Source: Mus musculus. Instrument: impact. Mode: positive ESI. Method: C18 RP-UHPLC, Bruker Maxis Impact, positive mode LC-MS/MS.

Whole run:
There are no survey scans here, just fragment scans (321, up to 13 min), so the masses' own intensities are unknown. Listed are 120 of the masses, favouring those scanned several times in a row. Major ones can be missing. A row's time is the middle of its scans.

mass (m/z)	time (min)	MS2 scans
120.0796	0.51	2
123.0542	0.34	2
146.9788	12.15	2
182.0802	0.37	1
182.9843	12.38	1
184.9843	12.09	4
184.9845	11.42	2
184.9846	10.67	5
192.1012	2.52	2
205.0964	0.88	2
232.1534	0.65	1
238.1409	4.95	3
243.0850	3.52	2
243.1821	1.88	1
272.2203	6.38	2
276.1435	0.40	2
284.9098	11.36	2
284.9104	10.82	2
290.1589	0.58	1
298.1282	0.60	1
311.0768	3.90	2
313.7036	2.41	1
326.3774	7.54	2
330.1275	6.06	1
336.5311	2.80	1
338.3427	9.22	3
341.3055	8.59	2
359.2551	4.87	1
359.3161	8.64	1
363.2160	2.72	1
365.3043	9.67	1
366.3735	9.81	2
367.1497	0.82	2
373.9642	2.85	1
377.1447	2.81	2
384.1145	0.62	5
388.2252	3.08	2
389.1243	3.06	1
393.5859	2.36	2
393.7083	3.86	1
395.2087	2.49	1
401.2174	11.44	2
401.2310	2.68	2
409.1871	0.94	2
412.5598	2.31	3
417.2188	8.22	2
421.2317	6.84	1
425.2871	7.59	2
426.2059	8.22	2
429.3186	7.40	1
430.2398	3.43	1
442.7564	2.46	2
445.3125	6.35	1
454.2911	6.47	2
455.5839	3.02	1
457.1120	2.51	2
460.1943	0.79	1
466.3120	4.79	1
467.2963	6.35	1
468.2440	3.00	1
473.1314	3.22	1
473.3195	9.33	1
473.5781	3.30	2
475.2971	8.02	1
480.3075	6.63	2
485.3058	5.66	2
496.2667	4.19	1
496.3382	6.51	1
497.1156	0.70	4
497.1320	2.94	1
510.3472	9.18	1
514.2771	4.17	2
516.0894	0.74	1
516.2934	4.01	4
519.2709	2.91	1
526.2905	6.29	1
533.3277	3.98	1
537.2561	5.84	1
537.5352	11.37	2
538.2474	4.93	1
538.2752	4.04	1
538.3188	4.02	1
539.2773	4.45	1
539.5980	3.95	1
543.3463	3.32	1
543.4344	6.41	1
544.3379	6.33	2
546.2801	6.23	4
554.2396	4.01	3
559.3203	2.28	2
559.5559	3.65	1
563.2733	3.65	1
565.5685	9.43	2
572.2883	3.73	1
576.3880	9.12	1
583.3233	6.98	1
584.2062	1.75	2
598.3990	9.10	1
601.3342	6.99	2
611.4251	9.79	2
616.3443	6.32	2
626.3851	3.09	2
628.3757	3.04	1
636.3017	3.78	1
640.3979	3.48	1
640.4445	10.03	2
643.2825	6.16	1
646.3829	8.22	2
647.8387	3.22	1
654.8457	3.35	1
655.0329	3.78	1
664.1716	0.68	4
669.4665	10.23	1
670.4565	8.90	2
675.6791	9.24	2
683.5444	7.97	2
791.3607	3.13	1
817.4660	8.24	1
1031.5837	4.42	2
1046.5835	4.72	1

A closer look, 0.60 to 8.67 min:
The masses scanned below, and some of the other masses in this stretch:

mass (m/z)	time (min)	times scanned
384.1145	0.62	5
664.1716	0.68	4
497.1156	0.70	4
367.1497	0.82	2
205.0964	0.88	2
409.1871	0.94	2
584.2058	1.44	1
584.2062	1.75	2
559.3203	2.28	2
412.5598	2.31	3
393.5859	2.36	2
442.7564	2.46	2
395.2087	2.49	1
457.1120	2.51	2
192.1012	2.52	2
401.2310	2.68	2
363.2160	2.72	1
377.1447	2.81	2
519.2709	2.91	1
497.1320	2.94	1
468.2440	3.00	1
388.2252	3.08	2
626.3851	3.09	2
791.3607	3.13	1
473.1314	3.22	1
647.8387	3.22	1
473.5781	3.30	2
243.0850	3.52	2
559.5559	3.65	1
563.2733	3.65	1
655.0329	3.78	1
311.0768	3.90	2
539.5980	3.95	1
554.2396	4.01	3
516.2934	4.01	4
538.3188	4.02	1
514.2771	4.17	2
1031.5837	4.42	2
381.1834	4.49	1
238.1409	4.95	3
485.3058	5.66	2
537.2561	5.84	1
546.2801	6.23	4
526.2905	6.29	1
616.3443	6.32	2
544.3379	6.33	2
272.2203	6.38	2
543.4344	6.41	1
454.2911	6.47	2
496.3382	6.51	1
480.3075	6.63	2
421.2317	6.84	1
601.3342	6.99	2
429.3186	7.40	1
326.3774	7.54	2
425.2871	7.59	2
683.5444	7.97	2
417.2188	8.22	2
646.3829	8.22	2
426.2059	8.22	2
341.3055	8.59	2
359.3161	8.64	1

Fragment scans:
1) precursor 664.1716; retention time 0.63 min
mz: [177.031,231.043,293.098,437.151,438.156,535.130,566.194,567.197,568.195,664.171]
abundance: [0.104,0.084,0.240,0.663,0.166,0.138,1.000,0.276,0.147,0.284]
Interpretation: Neutral losses: H3PO4 to 566.194, C5H7NO3 to 535.130. Candidate ion formulas, none certain: C37H31NO9P+ 0.10. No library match.

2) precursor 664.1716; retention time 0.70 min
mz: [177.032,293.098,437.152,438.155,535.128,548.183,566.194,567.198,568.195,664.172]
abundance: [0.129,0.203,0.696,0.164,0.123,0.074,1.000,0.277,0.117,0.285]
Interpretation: Neutral losses: H3PO4 to 566.194, C5H7NO3 to 535.128. Candidate ion formulas, none certain: C37H31NO9P+ 0.11. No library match.

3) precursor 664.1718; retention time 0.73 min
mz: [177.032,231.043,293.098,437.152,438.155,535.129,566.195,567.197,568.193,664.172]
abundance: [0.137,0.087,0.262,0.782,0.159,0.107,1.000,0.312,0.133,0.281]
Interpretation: Neutral losses: H3PO4 to 566.195, C5H7NO3 to 535.129. Candidate ion formulas, none certain: C36H30N3O8S+ 0.10. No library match.

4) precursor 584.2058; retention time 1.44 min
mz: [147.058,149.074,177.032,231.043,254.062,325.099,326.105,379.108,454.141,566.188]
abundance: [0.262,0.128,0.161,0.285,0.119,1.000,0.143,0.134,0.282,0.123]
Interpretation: Ion formula probably C21H38N5O10S2+.
Fragment ions: 147.058 C5H11N2OS+ | 149.074 C5H13N2OS+ | 566.188 C21H36N5O9S2+

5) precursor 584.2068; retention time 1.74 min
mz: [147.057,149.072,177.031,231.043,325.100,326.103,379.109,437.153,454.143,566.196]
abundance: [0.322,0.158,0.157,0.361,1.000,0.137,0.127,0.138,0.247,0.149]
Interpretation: Ion formula probably C21H38N5O10S2+.
Fragment ions: 147.057 C5H11N2OS+ | 149.072 C5H13N2OS+ | 566.196 C21H36N5O9S2+

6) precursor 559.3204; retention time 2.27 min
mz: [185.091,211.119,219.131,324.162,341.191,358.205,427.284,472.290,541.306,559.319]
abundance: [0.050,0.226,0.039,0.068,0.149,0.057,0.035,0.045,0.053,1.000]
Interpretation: Likely formula C23H42N8O8 ([M+H]+, ion C23H43N8O8+).
Fragment ions: 185.091 C8H13N2O3+ | 541.306 C23H41N8O7+ | 559.319 C23H43N8O8+ (precursor)

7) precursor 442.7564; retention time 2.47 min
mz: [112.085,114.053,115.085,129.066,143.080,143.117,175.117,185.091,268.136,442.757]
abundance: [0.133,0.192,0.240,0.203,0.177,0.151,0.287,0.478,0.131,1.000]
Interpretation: By mass alone: 115.085 C5H11N2O+. No formula scored well. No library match.

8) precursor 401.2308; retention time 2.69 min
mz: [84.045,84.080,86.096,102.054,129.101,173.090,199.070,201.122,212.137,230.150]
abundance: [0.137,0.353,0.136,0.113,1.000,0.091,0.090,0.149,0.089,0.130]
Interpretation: By mass alone: 102.054 C4H8NO2+, 86.096 C5H12N+, 84.080 C5H10N+, 84.045 C4H6NO+. Possible markers: 84.080 (lysine or pipecolate immonium). No formula scored well. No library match.

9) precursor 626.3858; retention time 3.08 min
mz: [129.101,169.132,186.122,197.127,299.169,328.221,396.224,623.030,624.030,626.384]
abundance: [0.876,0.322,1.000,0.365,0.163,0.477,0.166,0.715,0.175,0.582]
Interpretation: Likely formula C29H51N7O8 ([M+H]+, ion C29H52N7O8+).
Fragment ions: 129.101 C6H13N2O+ | 169.132 C9H17N2O+ | 186.122 C8H16N3O2+ | 197.127 C10H17N2O2+ | 396.224 C18H30N5O5+ | 626.384 C29H52N7O8+ (precursor)

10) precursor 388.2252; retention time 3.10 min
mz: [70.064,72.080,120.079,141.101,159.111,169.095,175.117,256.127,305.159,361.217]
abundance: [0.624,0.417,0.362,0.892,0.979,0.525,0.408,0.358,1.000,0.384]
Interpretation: By mass alone: 72.080 C4H10N+, 70.064 C4H8N+. Possible markers: 70.064 (proline immonium). No formula scored well. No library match.

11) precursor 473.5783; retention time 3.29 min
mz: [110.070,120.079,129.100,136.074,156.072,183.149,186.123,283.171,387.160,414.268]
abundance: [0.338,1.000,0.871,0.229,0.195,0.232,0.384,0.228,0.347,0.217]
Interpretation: No formula scored well. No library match.

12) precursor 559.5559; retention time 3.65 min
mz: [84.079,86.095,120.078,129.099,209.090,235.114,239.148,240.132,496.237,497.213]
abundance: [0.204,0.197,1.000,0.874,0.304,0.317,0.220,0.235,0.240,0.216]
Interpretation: By mass alone: 86.095 C5H12N+, 84.079 C5H10N+. Possible markers: 86.095 (leucine or isoleucine immonium), 84.079 (lysine or pipecolate immonium). No formula scored well. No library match.

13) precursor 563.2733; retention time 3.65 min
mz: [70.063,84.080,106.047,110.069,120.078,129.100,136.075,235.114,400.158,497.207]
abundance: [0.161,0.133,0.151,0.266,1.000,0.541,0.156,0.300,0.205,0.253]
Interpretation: By mass alone: 84.080 C5H10N+, 70.063 C4H8N+. Possible markers: 70.063 (proline immonium). No formula scored well. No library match.

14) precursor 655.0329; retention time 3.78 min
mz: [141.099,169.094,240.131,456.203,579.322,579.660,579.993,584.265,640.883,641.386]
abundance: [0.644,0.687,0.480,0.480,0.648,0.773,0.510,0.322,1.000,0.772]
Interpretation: Neutral losses: C2H5NO2 to 579.993. No formula scored well. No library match.

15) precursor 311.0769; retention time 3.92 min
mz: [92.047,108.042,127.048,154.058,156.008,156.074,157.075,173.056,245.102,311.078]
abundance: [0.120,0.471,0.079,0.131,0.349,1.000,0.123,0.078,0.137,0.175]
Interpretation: Likely Sulfadimethoxine, COc1cc(NS(=O)(=O)c2ccc(N)cc2)nc(OC)n1 (C12H14N4O4S, [M+H]+). Class: Benzene and substituted derivatives.
Fragment ions: 92.047 C6H6N+ | 127.048 C5H7N2O2+ | 156.074 C6H10N3O2+ | 173.056 C6H9N2O4+ | 245.102 C12H13N4O2+ | 311.078 C12H15N4O4S+ (precursor)
Structure candidates for C12H14N4O4S [M+H]+, most likely first: Sulfadimethoxine, COc1cc(NS(=O)(=O)c2ccc(N)cc2)nc(OC)n1, p=77% | sulphamoprine, COc1cc(OC)nc(NS(=O)(=O)c2ccc(N)cc2)n1, p=9% | Sulfadoxine, COc1ncnc(NS(=O)(=O)c2ccc(N)cc2)c1OC, p=5% | other, p=9%

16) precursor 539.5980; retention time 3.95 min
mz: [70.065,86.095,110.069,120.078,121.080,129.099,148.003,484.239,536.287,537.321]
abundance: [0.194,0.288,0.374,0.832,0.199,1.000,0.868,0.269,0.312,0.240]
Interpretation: By mass alone: 86.095 C5H12N+, 70.065 C4H8N+. Possible markers: 86.095 (leucine or isoleucine immonium), 70.065 (proline immonium). No formula scored well. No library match.

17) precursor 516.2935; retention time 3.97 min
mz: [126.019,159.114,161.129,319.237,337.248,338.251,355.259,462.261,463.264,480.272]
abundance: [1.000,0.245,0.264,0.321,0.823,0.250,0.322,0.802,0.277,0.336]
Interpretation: [M+H]+ of C26H45NO7S; best candidate, uncertain: taurohyocholic acid, CC(CCC(=O)NCCS(=O)(=O)O)C1CCC2C3C(O)C(O)C4CC(O)CCC4(C)C3CCC12C.
Fragment ions: 159.114 C12H15+ | 319.237 C24H31+ | 337.248 C24H33O+ | 355.259 C24H35O2+ | 462.261 C26H40NO4S+ | 480.272 C26H42NO5S+
Structure candidates for C26H45NO7S [M+H]+, most likely first: taurohyocholic acid, CC(CCC(=O)NCCS(=O)(=O)O)C1CCC2C3C(O)C(O)C4CC(O)CCC4(C)C3CCC12C, p=58% | other, p=42%

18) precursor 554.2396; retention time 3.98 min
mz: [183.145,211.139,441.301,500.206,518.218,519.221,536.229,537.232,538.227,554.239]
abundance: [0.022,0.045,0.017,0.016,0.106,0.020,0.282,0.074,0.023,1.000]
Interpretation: Neutral losses: H2O to 536.229, 2 H2O to 518.218. Candidate ion formulas, none certain: C31H35F3N3OS+ 0.38. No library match.

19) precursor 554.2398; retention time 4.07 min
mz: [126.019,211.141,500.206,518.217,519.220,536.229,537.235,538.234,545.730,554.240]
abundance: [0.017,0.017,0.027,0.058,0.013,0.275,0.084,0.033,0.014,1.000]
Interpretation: Neutral losses: H2O to 536.229, 2 H2O to 518.217. No formula scored well. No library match.

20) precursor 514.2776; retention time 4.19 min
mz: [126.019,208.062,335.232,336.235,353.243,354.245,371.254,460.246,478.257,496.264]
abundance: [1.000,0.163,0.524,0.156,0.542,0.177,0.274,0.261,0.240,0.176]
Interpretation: [M+H]+ of C26H43NO7S; best candidate, uncertain: 7-oxo-taurodeoxycholate, CC(CCC(=O)NCCS(=O)(=O)O)C1CCC2C3C(=O)CC4CC(O)CCC4(C)C3CC(O)C12C.
Fragment ions: 208.062 C7H14NO4S+ | 335.232 C24H31O+ | 353.243 C24H33O2+ | 460.246 C26H38NO4S+ | 478.257 C26H40NO5S+ | 496.264 C26H42NO6S+
Structure candidates for C26H43NO7S [M+H]+, most likely first: 7-oxo-taurodeoxycholate, CC(CCC(=O)NCCS(=O)(=O)O)C1CCC2C3C(=O)CC4CC(O)CCC4(C)C3CC(O)C12C, p=66% | other, p=34%

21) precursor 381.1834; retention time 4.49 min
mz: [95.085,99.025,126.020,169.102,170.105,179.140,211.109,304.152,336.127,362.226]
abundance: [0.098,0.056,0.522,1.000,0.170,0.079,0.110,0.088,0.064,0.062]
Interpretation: By mass alone: 95.085 C7H11+. Candidate ion formulas, none certain: C19H29N2O4S+ 0.23. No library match.

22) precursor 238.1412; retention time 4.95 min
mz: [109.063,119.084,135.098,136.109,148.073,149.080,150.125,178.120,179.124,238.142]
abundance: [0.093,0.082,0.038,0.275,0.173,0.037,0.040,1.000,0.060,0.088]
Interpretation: Likely formula C13H19NO3 ([M+H]+, ion C13H20NO3+). This scan alone may not settle the call.
Fragment ions: 109.063 C7H9O+ | 119.084 C9H11+ | 136.109 C9H14N+ | 148.073 C9H10NO+ | 150.125 C10H16N+ | 178.120 C11H16NO+ | 238.142 C13H20NO3+ (precursor)

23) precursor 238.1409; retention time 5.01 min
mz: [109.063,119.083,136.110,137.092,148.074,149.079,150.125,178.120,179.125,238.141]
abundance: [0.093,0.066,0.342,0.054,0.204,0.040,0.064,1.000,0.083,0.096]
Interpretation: Likely formula C13H19NO3 ([M+H]+, ion C13H20NO3+). This scan alone may not settle the call.
Fragment ions: 109.063 C7H9O+ | 119.083 C9H11+ | 136.110 C9H14N+ | 148.074 C9H10NO+ | 150.125 C10H16N+ | 178.120 C11H16NO+ | 238.141 C13H20NO3+ (precursor)

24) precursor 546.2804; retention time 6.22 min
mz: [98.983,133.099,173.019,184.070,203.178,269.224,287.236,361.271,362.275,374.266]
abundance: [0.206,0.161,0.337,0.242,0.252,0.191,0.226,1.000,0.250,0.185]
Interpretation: Tentatively the lipid LPS 20:4 (C26H44NO9P, [M+H]+).
Fragment ions: 98.983 H4O4P+ | 133.099 C10H13+ | 173.019 C3H10O6P+ | 184.070 C5H15NO4P+ | 203.178 C15H23+ | 269.224 C20H29+ | 287.236 C20H31O+ | 361.271 C23H37O3+ | 374.266 C23H36NO3+

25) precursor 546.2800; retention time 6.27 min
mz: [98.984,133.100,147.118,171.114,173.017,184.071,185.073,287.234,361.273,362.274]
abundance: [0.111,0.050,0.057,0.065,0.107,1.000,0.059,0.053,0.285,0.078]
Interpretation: Tentatively the lipid LPS 20:4 (C26H44NO9P, [M+H]+).
Fragment ions: 98.984 H4O4P+ | 133.100 C10H13+ | 171.114 C13H15+ | 173.017 C3H10O6P+ | 184.071 C5H15NO4P+ | 287.234 C20H31O+ | 361.273 C23H37O3+

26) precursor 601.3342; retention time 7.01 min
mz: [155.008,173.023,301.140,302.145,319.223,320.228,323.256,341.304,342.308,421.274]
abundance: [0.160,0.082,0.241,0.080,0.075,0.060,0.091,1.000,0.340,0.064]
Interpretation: Likely the lipid LPI 18:0 (C27H53O12P, [M+H]+).
Fragment ions: 155.008 C3H8O5P+ | 319.223 C20H31O3+ | 323.256 C20H35O3+ | 341.304 C21H41O3+ | 421.274 C21H41O8+

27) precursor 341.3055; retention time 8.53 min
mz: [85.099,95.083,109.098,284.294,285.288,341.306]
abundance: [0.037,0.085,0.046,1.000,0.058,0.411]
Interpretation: Ion formula probably C21H41O3+. This scan alone may not settle the call. Some main peaks are unassigned, so the spectrum may be mixed.

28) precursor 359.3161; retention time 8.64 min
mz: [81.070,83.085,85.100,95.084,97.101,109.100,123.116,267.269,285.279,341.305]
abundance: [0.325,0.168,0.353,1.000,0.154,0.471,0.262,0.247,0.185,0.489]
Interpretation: [M+H]+ of C21H42O4. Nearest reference: MG 18:0; the fit is partial. The spectrum gives chain length, not branching or attachment site.
Fragment ions: 81.070 C6H9+ | 83.085 C6H11+ | 85.100 C6H13+ | 95.084 C7H11+ | 97.101 C7H13+ | 109.100 C8H13+ | 123.116 C9H15+ | 267.269 C18H35O+ | 285.279 C18H37O2+ | 341.305 C21H41O3+

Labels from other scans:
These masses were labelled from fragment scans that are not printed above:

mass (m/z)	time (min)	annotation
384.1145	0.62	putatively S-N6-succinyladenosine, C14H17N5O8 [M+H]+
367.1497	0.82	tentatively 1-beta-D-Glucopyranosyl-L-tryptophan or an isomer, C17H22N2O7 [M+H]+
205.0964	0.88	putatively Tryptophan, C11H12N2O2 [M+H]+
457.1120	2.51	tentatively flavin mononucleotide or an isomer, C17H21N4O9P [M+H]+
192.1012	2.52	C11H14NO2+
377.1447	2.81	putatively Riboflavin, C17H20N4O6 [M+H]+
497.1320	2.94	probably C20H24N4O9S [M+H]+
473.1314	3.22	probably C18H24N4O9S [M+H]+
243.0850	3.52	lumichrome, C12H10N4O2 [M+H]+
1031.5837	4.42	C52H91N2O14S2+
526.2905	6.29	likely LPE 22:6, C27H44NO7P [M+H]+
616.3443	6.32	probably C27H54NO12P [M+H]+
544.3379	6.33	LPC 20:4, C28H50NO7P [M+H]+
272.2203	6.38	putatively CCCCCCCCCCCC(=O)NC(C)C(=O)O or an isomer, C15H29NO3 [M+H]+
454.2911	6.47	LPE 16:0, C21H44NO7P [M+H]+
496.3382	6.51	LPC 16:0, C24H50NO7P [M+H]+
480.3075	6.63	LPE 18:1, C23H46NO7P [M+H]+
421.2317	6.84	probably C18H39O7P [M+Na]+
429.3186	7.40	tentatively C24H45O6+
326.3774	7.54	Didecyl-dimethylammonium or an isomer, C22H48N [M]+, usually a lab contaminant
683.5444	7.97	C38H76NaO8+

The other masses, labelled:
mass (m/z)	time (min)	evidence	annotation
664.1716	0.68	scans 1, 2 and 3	not assigned
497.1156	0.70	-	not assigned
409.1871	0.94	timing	probably [2M+H]+ of the molecule that gives 205.0964 (putatively Tryptophan)
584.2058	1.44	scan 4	tentatively C21H38N5O10S2+
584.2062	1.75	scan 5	tentatively C21H38N5O10S2+
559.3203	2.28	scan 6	probably C23H42N8O8 [M+H]+
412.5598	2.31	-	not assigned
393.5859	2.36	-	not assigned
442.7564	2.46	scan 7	not assigned
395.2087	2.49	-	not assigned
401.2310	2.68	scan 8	not assigned
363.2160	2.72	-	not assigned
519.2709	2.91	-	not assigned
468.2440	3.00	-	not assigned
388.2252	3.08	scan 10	not assigned
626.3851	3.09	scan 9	probably C29H51N7O8 [M+H]+
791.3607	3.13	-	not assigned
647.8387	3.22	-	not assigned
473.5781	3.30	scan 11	not assigned
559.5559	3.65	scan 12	not assigned
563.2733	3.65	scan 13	not assigned
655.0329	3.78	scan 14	not assigned
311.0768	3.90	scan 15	likely Sulfadimethoxine, C12H14N4O4S [M+H]+, often an added standard
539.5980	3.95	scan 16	not assigned
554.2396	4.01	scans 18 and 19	not assigned
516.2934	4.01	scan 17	tentatively taurohyocholic acid, C26H45NO7S [M+H]+
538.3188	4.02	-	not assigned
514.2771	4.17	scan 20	tentatively 7-oxo-taurodeoxycholate, C26H43NO7S [M+H]+
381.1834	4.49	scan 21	not assigned
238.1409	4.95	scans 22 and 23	probably C13H19NO3 [M+H]+
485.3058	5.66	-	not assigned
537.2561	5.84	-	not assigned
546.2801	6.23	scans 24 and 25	tentatively LPS 20:4, C26H44NO9P [M+H]+
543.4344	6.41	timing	probably [2M+H]+ of the molecule that gives 272.2203 (putatively CCCCCCCCCCCC(=O)NC(C)C(=O)O or an isomer)
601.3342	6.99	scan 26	likely LPI 18:0, C27H53O12P [M+H]+
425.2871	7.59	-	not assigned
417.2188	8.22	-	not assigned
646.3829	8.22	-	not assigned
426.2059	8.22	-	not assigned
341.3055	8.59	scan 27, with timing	probably [M+H-H2O]+ of the molecule that gives 359.3161 (tentatively MG 18:0 or an isomer)
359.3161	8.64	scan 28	tentatively MG 18:0 or an isomer, C21H42O4 [M+H]+

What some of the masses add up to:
- At 0.88 min, 2 masses probably come from one molecule, putatively Tryptophan (C11H12N2O2): 205.0964 [M+H]+ and 409.1871 [2M+H]+.
- At 6.38 min, 2 masses probably come from one molecule, putatively CCCCCCCCCCCC(=O)NC(C)C(=O)O or an isomer (C15H29NO3): 272.2203 [M+H]+ and 543.4344 [2M+H]+.
- At 8.64 min, 2 masses probably come from one molecule, tentatively MG 18:0 or an isomer (C21H42O4): 359.3161 [M+H]+ and 341.3055 [M+H-H2O]+.